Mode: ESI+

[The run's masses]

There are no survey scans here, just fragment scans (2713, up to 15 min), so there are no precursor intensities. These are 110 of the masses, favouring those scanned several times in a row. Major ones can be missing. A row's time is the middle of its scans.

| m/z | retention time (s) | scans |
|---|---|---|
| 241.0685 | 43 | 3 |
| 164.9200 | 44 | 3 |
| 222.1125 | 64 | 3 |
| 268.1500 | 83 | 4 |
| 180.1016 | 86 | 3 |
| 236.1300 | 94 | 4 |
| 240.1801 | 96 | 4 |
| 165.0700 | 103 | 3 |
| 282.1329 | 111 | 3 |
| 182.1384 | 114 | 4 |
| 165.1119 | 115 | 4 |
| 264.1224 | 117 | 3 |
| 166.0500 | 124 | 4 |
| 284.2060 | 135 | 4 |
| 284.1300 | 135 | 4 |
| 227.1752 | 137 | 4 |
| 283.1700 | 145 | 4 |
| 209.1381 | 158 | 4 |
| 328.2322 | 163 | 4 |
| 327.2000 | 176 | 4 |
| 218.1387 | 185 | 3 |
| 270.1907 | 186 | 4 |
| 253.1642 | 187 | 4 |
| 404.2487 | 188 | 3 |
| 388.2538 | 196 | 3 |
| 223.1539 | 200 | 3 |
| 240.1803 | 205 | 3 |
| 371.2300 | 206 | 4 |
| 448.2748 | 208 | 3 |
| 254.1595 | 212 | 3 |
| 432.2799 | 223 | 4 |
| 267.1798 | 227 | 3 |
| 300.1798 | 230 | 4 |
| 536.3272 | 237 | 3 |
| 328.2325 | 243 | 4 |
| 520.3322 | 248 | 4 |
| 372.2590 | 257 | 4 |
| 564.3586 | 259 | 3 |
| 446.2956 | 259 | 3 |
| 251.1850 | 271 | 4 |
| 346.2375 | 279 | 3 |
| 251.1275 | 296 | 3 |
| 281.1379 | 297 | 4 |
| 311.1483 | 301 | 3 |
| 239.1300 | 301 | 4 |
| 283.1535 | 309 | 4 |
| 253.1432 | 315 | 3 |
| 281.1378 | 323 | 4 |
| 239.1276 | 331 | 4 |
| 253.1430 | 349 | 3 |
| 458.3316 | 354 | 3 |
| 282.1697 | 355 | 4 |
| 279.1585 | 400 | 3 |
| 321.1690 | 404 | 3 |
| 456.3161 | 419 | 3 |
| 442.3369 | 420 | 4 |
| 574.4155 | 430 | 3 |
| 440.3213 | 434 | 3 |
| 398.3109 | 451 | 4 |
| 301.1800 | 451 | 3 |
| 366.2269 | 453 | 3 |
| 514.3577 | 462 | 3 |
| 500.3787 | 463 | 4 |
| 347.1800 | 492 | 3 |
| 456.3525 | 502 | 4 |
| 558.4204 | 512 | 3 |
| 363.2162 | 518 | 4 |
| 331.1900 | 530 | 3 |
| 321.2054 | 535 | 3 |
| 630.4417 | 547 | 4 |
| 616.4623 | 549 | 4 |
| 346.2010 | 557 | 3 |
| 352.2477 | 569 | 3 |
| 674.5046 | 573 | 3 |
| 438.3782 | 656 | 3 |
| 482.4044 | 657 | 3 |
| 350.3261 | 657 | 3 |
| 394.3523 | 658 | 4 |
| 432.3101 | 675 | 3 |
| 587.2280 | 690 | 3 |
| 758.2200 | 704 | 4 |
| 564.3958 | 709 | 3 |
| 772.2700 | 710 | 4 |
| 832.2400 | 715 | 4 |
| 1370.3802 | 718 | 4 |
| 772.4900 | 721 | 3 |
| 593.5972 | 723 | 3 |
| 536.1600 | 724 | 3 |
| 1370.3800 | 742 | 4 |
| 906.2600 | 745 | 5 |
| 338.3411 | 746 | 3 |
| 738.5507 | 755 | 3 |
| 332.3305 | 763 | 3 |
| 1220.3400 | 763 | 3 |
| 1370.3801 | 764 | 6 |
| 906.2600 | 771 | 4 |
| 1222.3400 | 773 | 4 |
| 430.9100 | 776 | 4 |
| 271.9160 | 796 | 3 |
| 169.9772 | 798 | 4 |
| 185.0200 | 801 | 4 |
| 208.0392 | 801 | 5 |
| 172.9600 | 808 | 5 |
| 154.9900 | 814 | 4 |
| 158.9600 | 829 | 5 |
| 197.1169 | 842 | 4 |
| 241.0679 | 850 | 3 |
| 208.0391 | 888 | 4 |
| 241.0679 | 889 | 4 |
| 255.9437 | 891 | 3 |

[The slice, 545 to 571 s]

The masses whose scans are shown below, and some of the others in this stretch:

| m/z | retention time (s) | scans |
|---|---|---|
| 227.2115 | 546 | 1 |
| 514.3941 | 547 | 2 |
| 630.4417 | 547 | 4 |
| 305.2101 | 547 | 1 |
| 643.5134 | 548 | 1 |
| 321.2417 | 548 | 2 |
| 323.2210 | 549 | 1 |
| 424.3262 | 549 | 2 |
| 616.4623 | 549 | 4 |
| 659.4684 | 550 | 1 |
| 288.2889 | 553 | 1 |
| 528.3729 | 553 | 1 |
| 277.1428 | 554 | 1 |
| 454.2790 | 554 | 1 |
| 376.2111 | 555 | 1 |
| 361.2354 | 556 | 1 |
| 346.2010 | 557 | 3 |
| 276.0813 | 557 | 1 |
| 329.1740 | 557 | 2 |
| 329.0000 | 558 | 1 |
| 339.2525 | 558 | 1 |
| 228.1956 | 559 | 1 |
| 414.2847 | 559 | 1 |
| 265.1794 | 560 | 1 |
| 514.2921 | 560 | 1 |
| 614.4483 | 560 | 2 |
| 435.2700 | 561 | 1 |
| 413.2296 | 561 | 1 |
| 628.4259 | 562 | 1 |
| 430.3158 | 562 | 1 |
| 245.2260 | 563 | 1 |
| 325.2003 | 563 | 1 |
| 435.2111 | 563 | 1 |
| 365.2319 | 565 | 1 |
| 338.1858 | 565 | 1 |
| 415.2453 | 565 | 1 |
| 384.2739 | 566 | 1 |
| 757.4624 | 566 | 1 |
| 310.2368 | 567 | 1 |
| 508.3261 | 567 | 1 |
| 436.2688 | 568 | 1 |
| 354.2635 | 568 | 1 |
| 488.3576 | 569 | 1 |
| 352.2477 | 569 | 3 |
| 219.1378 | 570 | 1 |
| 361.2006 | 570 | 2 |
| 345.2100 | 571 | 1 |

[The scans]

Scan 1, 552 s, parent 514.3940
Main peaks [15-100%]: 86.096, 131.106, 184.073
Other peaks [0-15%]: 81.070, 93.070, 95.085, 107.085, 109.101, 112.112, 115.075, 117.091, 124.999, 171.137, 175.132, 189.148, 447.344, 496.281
Low-mass fragments fit 171.137 C10H19O2+, 131.106 C7H15O2+, 117.091 C6H13O2+, 86.096 C5H12N+.

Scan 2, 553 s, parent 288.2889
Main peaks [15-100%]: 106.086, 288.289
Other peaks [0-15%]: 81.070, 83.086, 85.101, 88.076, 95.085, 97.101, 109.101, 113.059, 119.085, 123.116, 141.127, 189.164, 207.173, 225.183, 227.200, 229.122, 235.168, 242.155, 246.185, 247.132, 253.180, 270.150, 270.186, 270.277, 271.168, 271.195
The ion is C17H38NO2+. Confidence 0.97.
Ranked candidates for C17H34O2 [M+NH4]+:
  Methyl hexadecanoate, CCCCCCCCCCCCCCCC(=O)OC, p=25%
  FA 17:0, CCCCCCCCCCCCCCCCC(=O)O, p=16%
  other, p=59%
Fragment ions:
  288.289 C17H38NO2+ (precursor)
  141.127 C9H17O+
  123.116 C9H15+
  109.101 C8H13+
  106.086 C4H12NO2+
  97.101 C7H13+
  95.085 C7H11+
  88.076 C4H10NO+
  85.101 C6H13+
  81.070 C6H9+

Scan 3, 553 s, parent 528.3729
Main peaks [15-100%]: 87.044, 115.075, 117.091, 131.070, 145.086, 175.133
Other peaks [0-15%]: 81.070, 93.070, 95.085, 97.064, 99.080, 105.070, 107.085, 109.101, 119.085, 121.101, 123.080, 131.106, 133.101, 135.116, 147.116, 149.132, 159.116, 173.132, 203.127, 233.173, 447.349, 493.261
C25H54NO10+; most likely C25H50O10 as [M+NH4]+. No structure assigned. Confidence 0.81.
Fragment ions:
  203.127 C10H19O4+
  175.133 C9H19O3+
  173.132 C13H17+
  149.132 C11H17+
  147.116 C11H15+
  135.116 C10H15+
  131.106 C7H15O2+
  131.070 C6H11O3+
  123.080 C8H11O+
  119.085 C9H11+
  117.091 C6H13O2+
  115.075 C6H11O2+
  109.101 C8H13+
  107.085 C8H11+
  105.070 C8H9+
  99.080 C6H11O+
  97.064 C6H9O+
  95.085 C7H11+
  93.070 C7H9+
  87.044 C4H7O2+
  81.070 C6H9+

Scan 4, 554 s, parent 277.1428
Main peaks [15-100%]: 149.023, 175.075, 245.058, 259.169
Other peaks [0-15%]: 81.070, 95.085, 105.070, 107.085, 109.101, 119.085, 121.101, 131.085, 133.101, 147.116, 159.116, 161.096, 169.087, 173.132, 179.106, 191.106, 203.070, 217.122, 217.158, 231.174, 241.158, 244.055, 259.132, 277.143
Best ion formula, uncertain: C16H21O4+. Confidence 0.79.
Fragment ions:
  277.143 C16H21O4+ (precursor)
  259.132 C16H19O3+ (H2O lost)
  217.122 C14H17O2+ (C2H4O2 lost)
  203.070 C12H11O3+ (C4H10O lost)
  191.106 C12H15O2+ (C4H6O2 lost)
  179.106 C11H15O2+ (C5H6O2 lost)
  175.075 C11H11O2+
  173.132 C13H17+
  161.096 C11H13O+
  149.023 C8H5O3+
  147.116 C11H15+
  131.085 C10H11+
  119.085 C9H11+
  109.101 C8H13+
  107.085 C8H11+
  105.070 C8H9+
  95.085 C7H11+
  81.070 C6H9+

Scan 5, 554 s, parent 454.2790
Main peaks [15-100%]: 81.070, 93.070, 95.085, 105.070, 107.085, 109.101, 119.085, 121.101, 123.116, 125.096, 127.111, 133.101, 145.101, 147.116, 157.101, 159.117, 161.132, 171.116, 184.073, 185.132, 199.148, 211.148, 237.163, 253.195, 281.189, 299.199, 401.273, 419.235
Low-mass fragments fit 171.116 C13H15+, 161.132 C12H17+, 157.101 C12H13+, 147.116 C11H15+, 127.111 C8H15O+, 125.096 C8H13O+, 123.116 C9H15+, 119.085 C9H11+, 109.101 C8H13+, 107.085 C8H11+, 105.070 C8H9+, 95.085 C7H11+, 93.070 C7H9+, 81.070 C6H9+.

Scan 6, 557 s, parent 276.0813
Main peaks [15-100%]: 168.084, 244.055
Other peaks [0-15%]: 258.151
[M+H]+ of C12H18ClNO2S, probably Dimethenamid, COCC(C)N(C(=O)CCl)c1c(C)csc1C. Confidence 0.88.
Ranked candidates for C12H18ClNO2S [M+H]+:
  Dimethenamid, COCC(C)N(C(=O)CCl)c1c(C)csc1C, p=88%
  COC(C)CN(C(=O)CCl)c1c(C)csc1C, p=4%
  other, p=8%
Fragment ions:
  244.055 C11H15ClNOS+ (CH4O lost)
  168.084 C9H14NS+

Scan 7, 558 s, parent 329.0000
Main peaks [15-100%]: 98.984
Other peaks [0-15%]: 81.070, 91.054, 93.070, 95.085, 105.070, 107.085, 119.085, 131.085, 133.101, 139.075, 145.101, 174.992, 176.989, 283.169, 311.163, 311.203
Low-mass fragments fit 105.070 C8H9+, 93.070 C7H9+.

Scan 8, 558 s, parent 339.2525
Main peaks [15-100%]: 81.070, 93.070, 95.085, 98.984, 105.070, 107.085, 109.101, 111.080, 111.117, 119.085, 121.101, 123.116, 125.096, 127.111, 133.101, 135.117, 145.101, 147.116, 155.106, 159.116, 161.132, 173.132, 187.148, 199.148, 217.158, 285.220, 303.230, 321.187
C20H35O4+; most likely C20H34O4 as [M+H]+. No structure assigned. Confidence 0.75.
Fragment ions:
  285.220 C20H29O+ (3 H2O lost)
  173.132 C13H17+
  161.132 C12H17+
  155.106 C9H15O2+
  147.116 C11H15+
  135.117 C10H15+
  127.111 C8H15O+
  125.096 C8H13O+
  123.116 C9H15+
  119.085 C9H11+
  111.117 C8H15+
  111.080 C7H11O+
  109.101 C8H13+
  107.085 C8H11+
  105.070 C8H9+
  95.085 C7H11+
  93.070 C7H9+
  81.070 C6H9+

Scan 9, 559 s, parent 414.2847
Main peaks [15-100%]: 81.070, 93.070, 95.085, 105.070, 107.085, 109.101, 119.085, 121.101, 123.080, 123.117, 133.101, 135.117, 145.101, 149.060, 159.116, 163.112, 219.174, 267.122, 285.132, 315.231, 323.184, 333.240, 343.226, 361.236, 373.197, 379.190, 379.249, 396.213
C22H40NO6+; most likely C22H36O6 as [M+NH4]+. No structure assigned. Confidence 0.98.
Fragment ions:
  361.236 C22H33O4+ (2 H2O + NH3 lost)
  343.226 C22H31O3+
  315.231 C21H31O2+
  285.132 C14H21O6+
  219.174 C15H23O+
  163.112 C11H15O+
  149.060 C9H9O2+
  135.117 C10H15+
  123.117 C9H15+
  123.080 C8H11O+
  119.085 C9H11+
  109.101 C8H13+
  107.085 C8H11+
  105.070 C8H9+
  95.085 C7H11+
  93.070 C7H9+
  81.070 C6H9+

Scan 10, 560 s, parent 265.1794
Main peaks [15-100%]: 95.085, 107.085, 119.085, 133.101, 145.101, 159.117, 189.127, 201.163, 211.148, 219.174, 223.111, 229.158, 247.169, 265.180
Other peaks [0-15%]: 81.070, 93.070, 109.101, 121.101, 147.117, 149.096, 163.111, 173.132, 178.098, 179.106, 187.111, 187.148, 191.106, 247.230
C16H25O3+; most likely C16H24O3 as [M+H]+. No structure assigned. Confidence 0.89.
Fragment ions:
  265.180 C16H25O3+ (precursor)
  247.169 C16H23O2+ (H2O lost)
  229.158 C16H21O+ (2 H2O lost)
  219.174 C15H23O+ (CH2O2 lost)
  211.148 C16H19+ (3 H2O lost)
  201.163 C15H21+ (CH2O2 + H2O lost)
  191.106 C12H15O2+ (C4H10O lost)
  189.127 C13H17O+ (C3H8O2 lost)
  187.148 C14H19+ (C2H6O3 lost)
  187.111 C13H15O+
  179.106 C11H15O2+ (C5H10O lost)
  178.098 C11H14O2+•
  173.132 C13H17+ (C3H8O3 lost)
  163.111 C11H15O+
  149.096 C10H13O+
  147.117 C11H15+
  119.085 C9H11+
  109.101 C8H13+
  107.085 C8H11+
  95.085 C7H11+
  93.070 C7H9+
  81.070 C6H9+

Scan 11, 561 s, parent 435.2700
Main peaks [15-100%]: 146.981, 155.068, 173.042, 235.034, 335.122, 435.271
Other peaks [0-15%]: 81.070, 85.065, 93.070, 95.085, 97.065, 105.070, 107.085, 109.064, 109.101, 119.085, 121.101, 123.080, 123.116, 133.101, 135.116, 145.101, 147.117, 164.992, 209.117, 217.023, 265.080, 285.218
Best ion formula, uncertain: C23H40NaO6+. Confidence 0.56.
Ranked candidates for C23H40O6 [M+Na]+:
  CC(=O)CCC1C(C)(OC2OCC(O)C(O)C2O)CCC2C(C)(C)CCCC21C, p=40%
  other, p=60%
Fragment ions:
  435.271 C23H40NaO6+ (precursor)
  285.218 C18H30NaO+
  209.117 C12H17O3+
  173.042 C5H10NaO5+
  155.068 C6H12NaO3+
  147.117 C11H15+
  135.116 C10H15+
  119.085 C9H11+
  109.101 C8H13+
  109.064 C7H9O+
  107.085 C8H11+
  105.070 C8H9+
  97.065 C6H9O+
  95.085 C7H11+
  93.070 C7H9+
  81.070 C6H9+

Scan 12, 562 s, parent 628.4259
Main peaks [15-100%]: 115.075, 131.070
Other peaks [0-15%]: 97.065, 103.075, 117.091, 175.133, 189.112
C30H62NO12+; most likely C30H58O12 as [M+NH4]+. No structure assigned. Confidence 0.78.
Fragment ions:
  189.112 C9H17O4+
  131.070 C6H11O3+
  117.091 C6H13O2+
  115.075 C6H11O2+
  103.075 C5H11O2+

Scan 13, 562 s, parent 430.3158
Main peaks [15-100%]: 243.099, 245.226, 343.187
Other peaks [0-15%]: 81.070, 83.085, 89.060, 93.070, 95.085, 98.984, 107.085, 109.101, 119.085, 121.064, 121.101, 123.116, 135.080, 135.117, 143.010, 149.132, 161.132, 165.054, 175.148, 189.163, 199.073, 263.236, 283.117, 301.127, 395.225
Low-mass fragments fit 161.132 C12H17+, 149.132 C11H17+, 135.117 C10H15+, 123.116 C9H15+, 121.064 C8H9O+, 119.085 C9H11+, 109.101 C8H13+, 107.085 C8H11+, 95.085 C7H11+, 93.070 C7H9+, 89.060 C4H9O2+, 83.085 C6H11+, 81.070 C6H9+.

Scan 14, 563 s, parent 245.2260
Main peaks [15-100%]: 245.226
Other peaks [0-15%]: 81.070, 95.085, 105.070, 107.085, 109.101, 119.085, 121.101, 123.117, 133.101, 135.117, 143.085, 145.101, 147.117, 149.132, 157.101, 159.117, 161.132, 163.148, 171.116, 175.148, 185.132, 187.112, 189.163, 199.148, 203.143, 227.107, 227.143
Precursor loses C4H8 to 189.163. Low-mass fragments fit 163.148 C12H19+, 161.132 C12H17+, 149.132 C11H17+, 147.117 C11H15+, 135.117 C10H15+, 123.117 C9H15+, 119.085 C9H11+, 109.101 C8H13+, 107.085 C8H11+, 105.070 C8H9+, 95.085 C7H11+, 81.070 C6H9+.

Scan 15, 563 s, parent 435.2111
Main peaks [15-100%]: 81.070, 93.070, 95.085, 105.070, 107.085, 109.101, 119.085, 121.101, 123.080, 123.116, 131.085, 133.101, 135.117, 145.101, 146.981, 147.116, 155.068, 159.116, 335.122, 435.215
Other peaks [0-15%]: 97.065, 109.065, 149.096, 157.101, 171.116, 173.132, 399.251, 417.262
Low-mass fragments fit 173.132 C13H17+, 171.116 C13H15+, 157.101 C12H13+, 149.096 C10H13O+, 147.116 C11H15+, 135.117 C10H15+, 131.085 C10H11+, 123.116 C9H15+, 123.080 C8H11O+, 119.085 C9H11+, 109.101 C8H13+, 109.065 C7H9O+, 107.085 C8H11+, 105.070 C8H9+, 97.065 C6H9O+, 95.085 C7H11+, 93.070 C7H9+, 81.070 C6H9+. Tentative formulas, best first: C18H37NaO8P+, score 0.18.

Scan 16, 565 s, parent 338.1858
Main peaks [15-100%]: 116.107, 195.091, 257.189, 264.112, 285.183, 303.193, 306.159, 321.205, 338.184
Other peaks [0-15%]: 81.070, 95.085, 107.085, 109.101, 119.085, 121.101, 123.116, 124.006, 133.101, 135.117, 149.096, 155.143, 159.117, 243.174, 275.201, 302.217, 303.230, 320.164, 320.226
Precursor loses CH4O to 306.159. Low-mass fragments fit 155.143 C10H19O+, 135.117 C10H15+, 123.116 C9H15+, 116.107 C6H14NO+, 109.101 C8H13+, 107.085 C8H11+, 95.085 C7H11+, 81.070 C6H9+.

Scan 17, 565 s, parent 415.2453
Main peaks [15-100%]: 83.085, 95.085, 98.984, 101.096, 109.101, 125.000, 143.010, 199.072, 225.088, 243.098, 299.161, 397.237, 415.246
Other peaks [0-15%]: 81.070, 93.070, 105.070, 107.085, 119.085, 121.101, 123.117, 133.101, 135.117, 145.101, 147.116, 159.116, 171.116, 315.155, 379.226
Likely bis(2-butoxyethyl) 2-(3-hydroxybutoxy)ethyl phosphate, CCCCOCCOP(=O)(OCCOCCCC)OCCOCCC(C)O or a close isomer (C18H39O8P, [M+H]+). Confidence 0.79.
Fragment ions:
  415.246 C18H40O8P+ (precursor)
  315.155 C12H28O7P+
  299.161 C12H28O6P+
  243.098 C8H20O6P+
  225.088 C8H18O5P+
  199.072 C6H16O5P+
  171.116 C13H15+
  147.116 C11H15+
  143.010 C2H8O5P+
  135.117 C10H15+
  125.000 C2H6O4P+
  123.117 C9H15+
  119.085 C9H11+
  109.101 C8H13+
  107.085 C8H11+
  105.070 C8H9+
  101.096 C6H13O+
  98.984 H4O4P+
  95.085 C7H11+
  93.070 C7H9+
  83.085 C6H11+
  81.070 C6H9+

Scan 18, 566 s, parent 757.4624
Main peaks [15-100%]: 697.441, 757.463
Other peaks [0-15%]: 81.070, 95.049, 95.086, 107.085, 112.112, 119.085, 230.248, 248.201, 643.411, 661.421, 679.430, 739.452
C42H65N2O10+; most likely C42H64N2O10 as [M+H]+. No structure assigned. Confidence 0.73.
Ranked candidates for C42H64N2O10 [M+H]+:
  CNCCNCC1(O)C2OC(=O)C=C2C2C(CC3(O)C2(C)CCC2C3(O)CC3CC(C(C)C4CCCC4)CCC4C(O)CCC2(C=O)C34OC(C)=O)C1O (in silico), p=5%
  CNCCNCC1(O)C2OC(=O)C=C2C2C(CC3(OC(C)=O)C2(C)CCC2C3(O)CC3CC(C(C)C4CCCC4)CCC4C(O)CCC2(C=O)C34O)C1O (in silico), p=3%
  CNCCNCC1(O)C2OC(=O)C=C2C2C(CC3(O)C2(C)CCC2C3(O)CC3CC(C(C)C4CCCC4)CCC4C(OC(C)=O)CCC2(C=O)C34O)C1O (in silico), p=3%
  other, p=89%
Fragment ions:
  757.463 C42H65N2O10+ (precursor)
  739.452 C42H63N2O9+ (H2O lost)
  697.441 C40H61N2O8+ (C2H4O2 lost)
  679.430 C40H59N2O7+ (C2H6O3 lost)
  661.421 C40H57N2O6+
  248.201 C16H26NO+
  230.248 C14H32NO+
  112.112 C7H14N+
  95.086 C7H11+
  95.049 C6H7O+

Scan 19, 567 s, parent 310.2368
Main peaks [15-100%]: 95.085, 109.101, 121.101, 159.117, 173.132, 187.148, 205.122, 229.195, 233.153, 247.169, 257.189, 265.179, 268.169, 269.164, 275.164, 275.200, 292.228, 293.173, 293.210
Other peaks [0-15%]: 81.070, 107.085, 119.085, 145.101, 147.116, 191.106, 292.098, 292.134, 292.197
C18H32NO3+; most likely C18H28O3 as [M+NH4]+. No structure assigned. Confidence 0.95.
Fragment ions:
  293.210 C18H29O3+ (NH3 lost)
  275.200 C18H27O2+ (H2O + NH3 lost)
  265.179 C16H25O3+ (C2H7N lost)
  257.189 C18H25O+ (2 H2O + NH3 lost)
  247.169 C16H23O2+
  233.153 C15H21O2+
  229.195 C17H25+
  147.116 C11H15+
  119.085 C9H11+
  109.101 C8H13+
  107.085 C8H11+
  95.085 C7H11+
  81.070 C6H9+

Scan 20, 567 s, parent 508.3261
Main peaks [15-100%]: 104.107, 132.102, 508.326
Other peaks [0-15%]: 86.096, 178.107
Likely CCC=CCC=CCC=CCC=CCC=CCC(=O)OCC(O)COC(OCC[N+](C)(C)C)C(=O)[O-] or a close isomer (C28H45NO7, [M+H]+). Confidence 0.71.
Fragment ions:
  508.326 C28H46NO7+ (precursor)
  178.107 C7H16NO4+
  132.102 C6H14NO2+
  104.107 C5H14NO+
  86.096 C5H12N+

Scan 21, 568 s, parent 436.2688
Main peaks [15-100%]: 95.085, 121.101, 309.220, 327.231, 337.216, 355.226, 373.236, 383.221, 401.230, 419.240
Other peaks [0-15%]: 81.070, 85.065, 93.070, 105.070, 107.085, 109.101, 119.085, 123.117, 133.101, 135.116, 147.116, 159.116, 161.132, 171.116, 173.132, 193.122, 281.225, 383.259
[M+NH4]+ of C24H34O6; a weak lead is CC(C)C1=CC23CCC4C(C)(C(=O)O)CCCC4(C)C2CC1C(C(=O)O)C3C(=O)O or something close to it. Confidence 0.50.
Ranked candidates for C24H34O6 [M+NH4]+:
  CC(C)C1=CC23CCC4C(C)(C(=O)O)CCCC4(C)C2CC1C(C(=O)O)C3C(=O)O, p=36%
  CC(C)C1=CC23CCC4C(C)(C(=O)O)CCCC4(C)C2CC1C(OC=O)C3C(=O)O, p=6%
  CC(C)C12C=C3C(CC4C(C)(C(=O)O)CCCC4(C)C3CC1)C(C(=O)O)C2C(=O)O, p=4%
  other, p=54%
Fragment ions:
  401.230 C24H33O5+ (H2O + NH3 lost)
  383.221 C24H31O4+ (2 H2O + NH3 lost)
  373.236 C23H33O4+ (CH5NO2 lost)
  355.226 C23H31O3+
  337.216 C23H29O2+
  327.231 C22H31O2+
  309.220 C22H29O+
  281.225 C21H29+
  193.122 C12H17O2+
  173.132 C13H17+
  171.116 C13H15+
  161.132 C12H17+
  147.116 C11H15+
  135.116 C10H15+
  123.117 C9H15+
  119.085 C9H11+
  109.101 C8H13+
  107.085 C8H11+
  105.070 C8H9+
  95.085 C7H11+
  93.070 C7H9+
  85.065 C5H9O+
  81.070 C6H9+

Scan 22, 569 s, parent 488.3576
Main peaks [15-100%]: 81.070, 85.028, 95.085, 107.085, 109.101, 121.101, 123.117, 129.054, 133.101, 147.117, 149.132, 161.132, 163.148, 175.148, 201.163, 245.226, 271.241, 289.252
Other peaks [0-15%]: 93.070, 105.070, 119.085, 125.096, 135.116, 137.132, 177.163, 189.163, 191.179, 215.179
C26H50NO7+; most likely C26H46O7 as [M+NH4]+. No structure assigned. Confidence 0.96.
Fragment ions:
  245.226 C18H29+
  215.179 C16H23+
  201.163 C15H21+
  191.179 C14H23+
  189.163 C14H21+
  177.163 C13H21+
  175.148 C13H19+
  163.148 C12H19+
  161.132 C12H17+
  149.132 C11H17+
  147.117 C11H15+
  137.132 C10H17+
  135.116 C10H15+
  129.054 C6H9O3+
  125.096 C8H13O+
  123.117 C9H15+
  119.085 C9H11+
  109.101 C8H13+
  107.085 C8H11+
  105.070 C8H9+
  95.085 C7H11+
  93.070 C7H9+
  85.028 C4H5O2+
  81.070 C6H9+

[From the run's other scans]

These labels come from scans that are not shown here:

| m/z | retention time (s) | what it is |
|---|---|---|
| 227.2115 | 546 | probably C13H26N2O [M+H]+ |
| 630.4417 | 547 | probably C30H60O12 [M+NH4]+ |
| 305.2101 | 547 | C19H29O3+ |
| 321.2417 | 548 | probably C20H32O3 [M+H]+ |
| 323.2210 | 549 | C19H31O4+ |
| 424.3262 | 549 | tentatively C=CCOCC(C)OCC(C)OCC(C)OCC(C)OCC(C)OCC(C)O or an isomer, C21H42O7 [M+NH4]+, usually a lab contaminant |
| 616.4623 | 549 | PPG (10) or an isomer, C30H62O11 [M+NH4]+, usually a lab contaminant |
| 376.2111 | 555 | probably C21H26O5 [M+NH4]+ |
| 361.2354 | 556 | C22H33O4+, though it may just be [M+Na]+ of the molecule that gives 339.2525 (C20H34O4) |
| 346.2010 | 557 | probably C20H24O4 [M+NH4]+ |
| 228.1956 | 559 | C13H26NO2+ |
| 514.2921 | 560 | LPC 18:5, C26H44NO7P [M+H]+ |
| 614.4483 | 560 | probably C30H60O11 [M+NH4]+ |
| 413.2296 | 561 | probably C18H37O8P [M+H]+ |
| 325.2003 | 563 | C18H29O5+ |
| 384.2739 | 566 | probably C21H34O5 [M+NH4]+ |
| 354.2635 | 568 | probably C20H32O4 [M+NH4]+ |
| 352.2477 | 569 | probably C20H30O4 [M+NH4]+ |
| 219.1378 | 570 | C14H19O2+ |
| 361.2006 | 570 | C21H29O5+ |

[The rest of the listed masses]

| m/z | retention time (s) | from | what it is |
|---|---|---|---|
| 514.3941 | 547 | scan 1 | unassigned |
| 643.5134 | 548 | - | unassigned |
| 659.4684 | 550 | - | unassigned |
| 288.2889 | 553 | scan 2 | C17H38NO2+ |
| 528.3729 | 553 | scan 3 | probably C25H50O10 [M+NH4]+ |
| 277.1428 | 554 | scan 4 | tentatively C16H21O4+ |
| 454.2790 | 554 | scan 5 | unassigned |
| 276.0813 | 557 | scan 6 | likely Dimethenamid, C12H18ClNO2S [M+H]+ |
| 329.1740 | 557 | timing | probably [M+H]+ of the molecule that gives 346.2010 (C20H24O4) |
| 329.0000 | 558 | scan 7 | unassigned |
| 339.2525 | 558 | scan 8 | probably C20H34O4 [M+H]+ |
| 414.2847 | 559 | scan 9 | probably C22H36O6 [M+NH4]+ |
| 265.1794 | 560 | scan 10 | probably C16H24O3 [M+H]+ |
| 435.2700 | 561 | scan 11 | tentatively C23H40NaO6+ |
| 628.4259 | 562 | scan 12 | probably C30H58O12 [M+NH4]+ |
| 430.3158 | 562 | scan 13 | unassigned |
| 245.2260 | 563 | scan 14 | unassigned |
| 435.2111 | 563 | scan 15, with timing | probably [M+Na]+ of the molecule that gives 413.2296 (C18H37O8P) |
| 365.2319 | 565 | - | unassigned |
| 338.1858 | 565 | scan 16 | unassigned |
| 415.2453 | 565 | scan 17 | likely bis(2-butoxyethyl) 2-(3-hydroxybutoxy)ethyl phosphate or an isomer, C18H39O8P [M+H]+, usually a lab contaminant |
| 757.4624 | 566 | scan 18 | probably C42H64N2O10 [M+H]+ |
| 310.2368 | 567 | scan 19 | probably C18H28O3 [M+NH4]+ |
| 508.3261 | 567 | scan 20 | likely CCC=CCC=CCC=CCC=CCC=CCC(=O)OCC(O)COC(OCC[N+](C)(C)C)C(=O)[O-] or an isomer, C28H45NO7 [M+H]+ |
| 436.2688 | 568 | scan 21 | tentatively CC(C)C1=CC23CCC4C(C)(C(=O)O)CCCC4(C)C2CC1C(C(=O)O)C3C(=O)O or an isomer, C24H34O6 [M+NH4]+ |
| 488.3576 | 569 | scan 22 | probably C26H46O7 [M+NH4]+ |
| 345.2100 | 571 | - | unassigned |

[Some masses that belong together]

- At 557 s, 2 masses probably come from one molecule, C20H24O4: 346.2010 [M+NH4]+ and 329.1740 [M+H]+.
- At 561 s, 2 masses probably come from one molecule, C18H37O8P: 413.2296 [M+H]+ and 435.2111 [M+Na]+.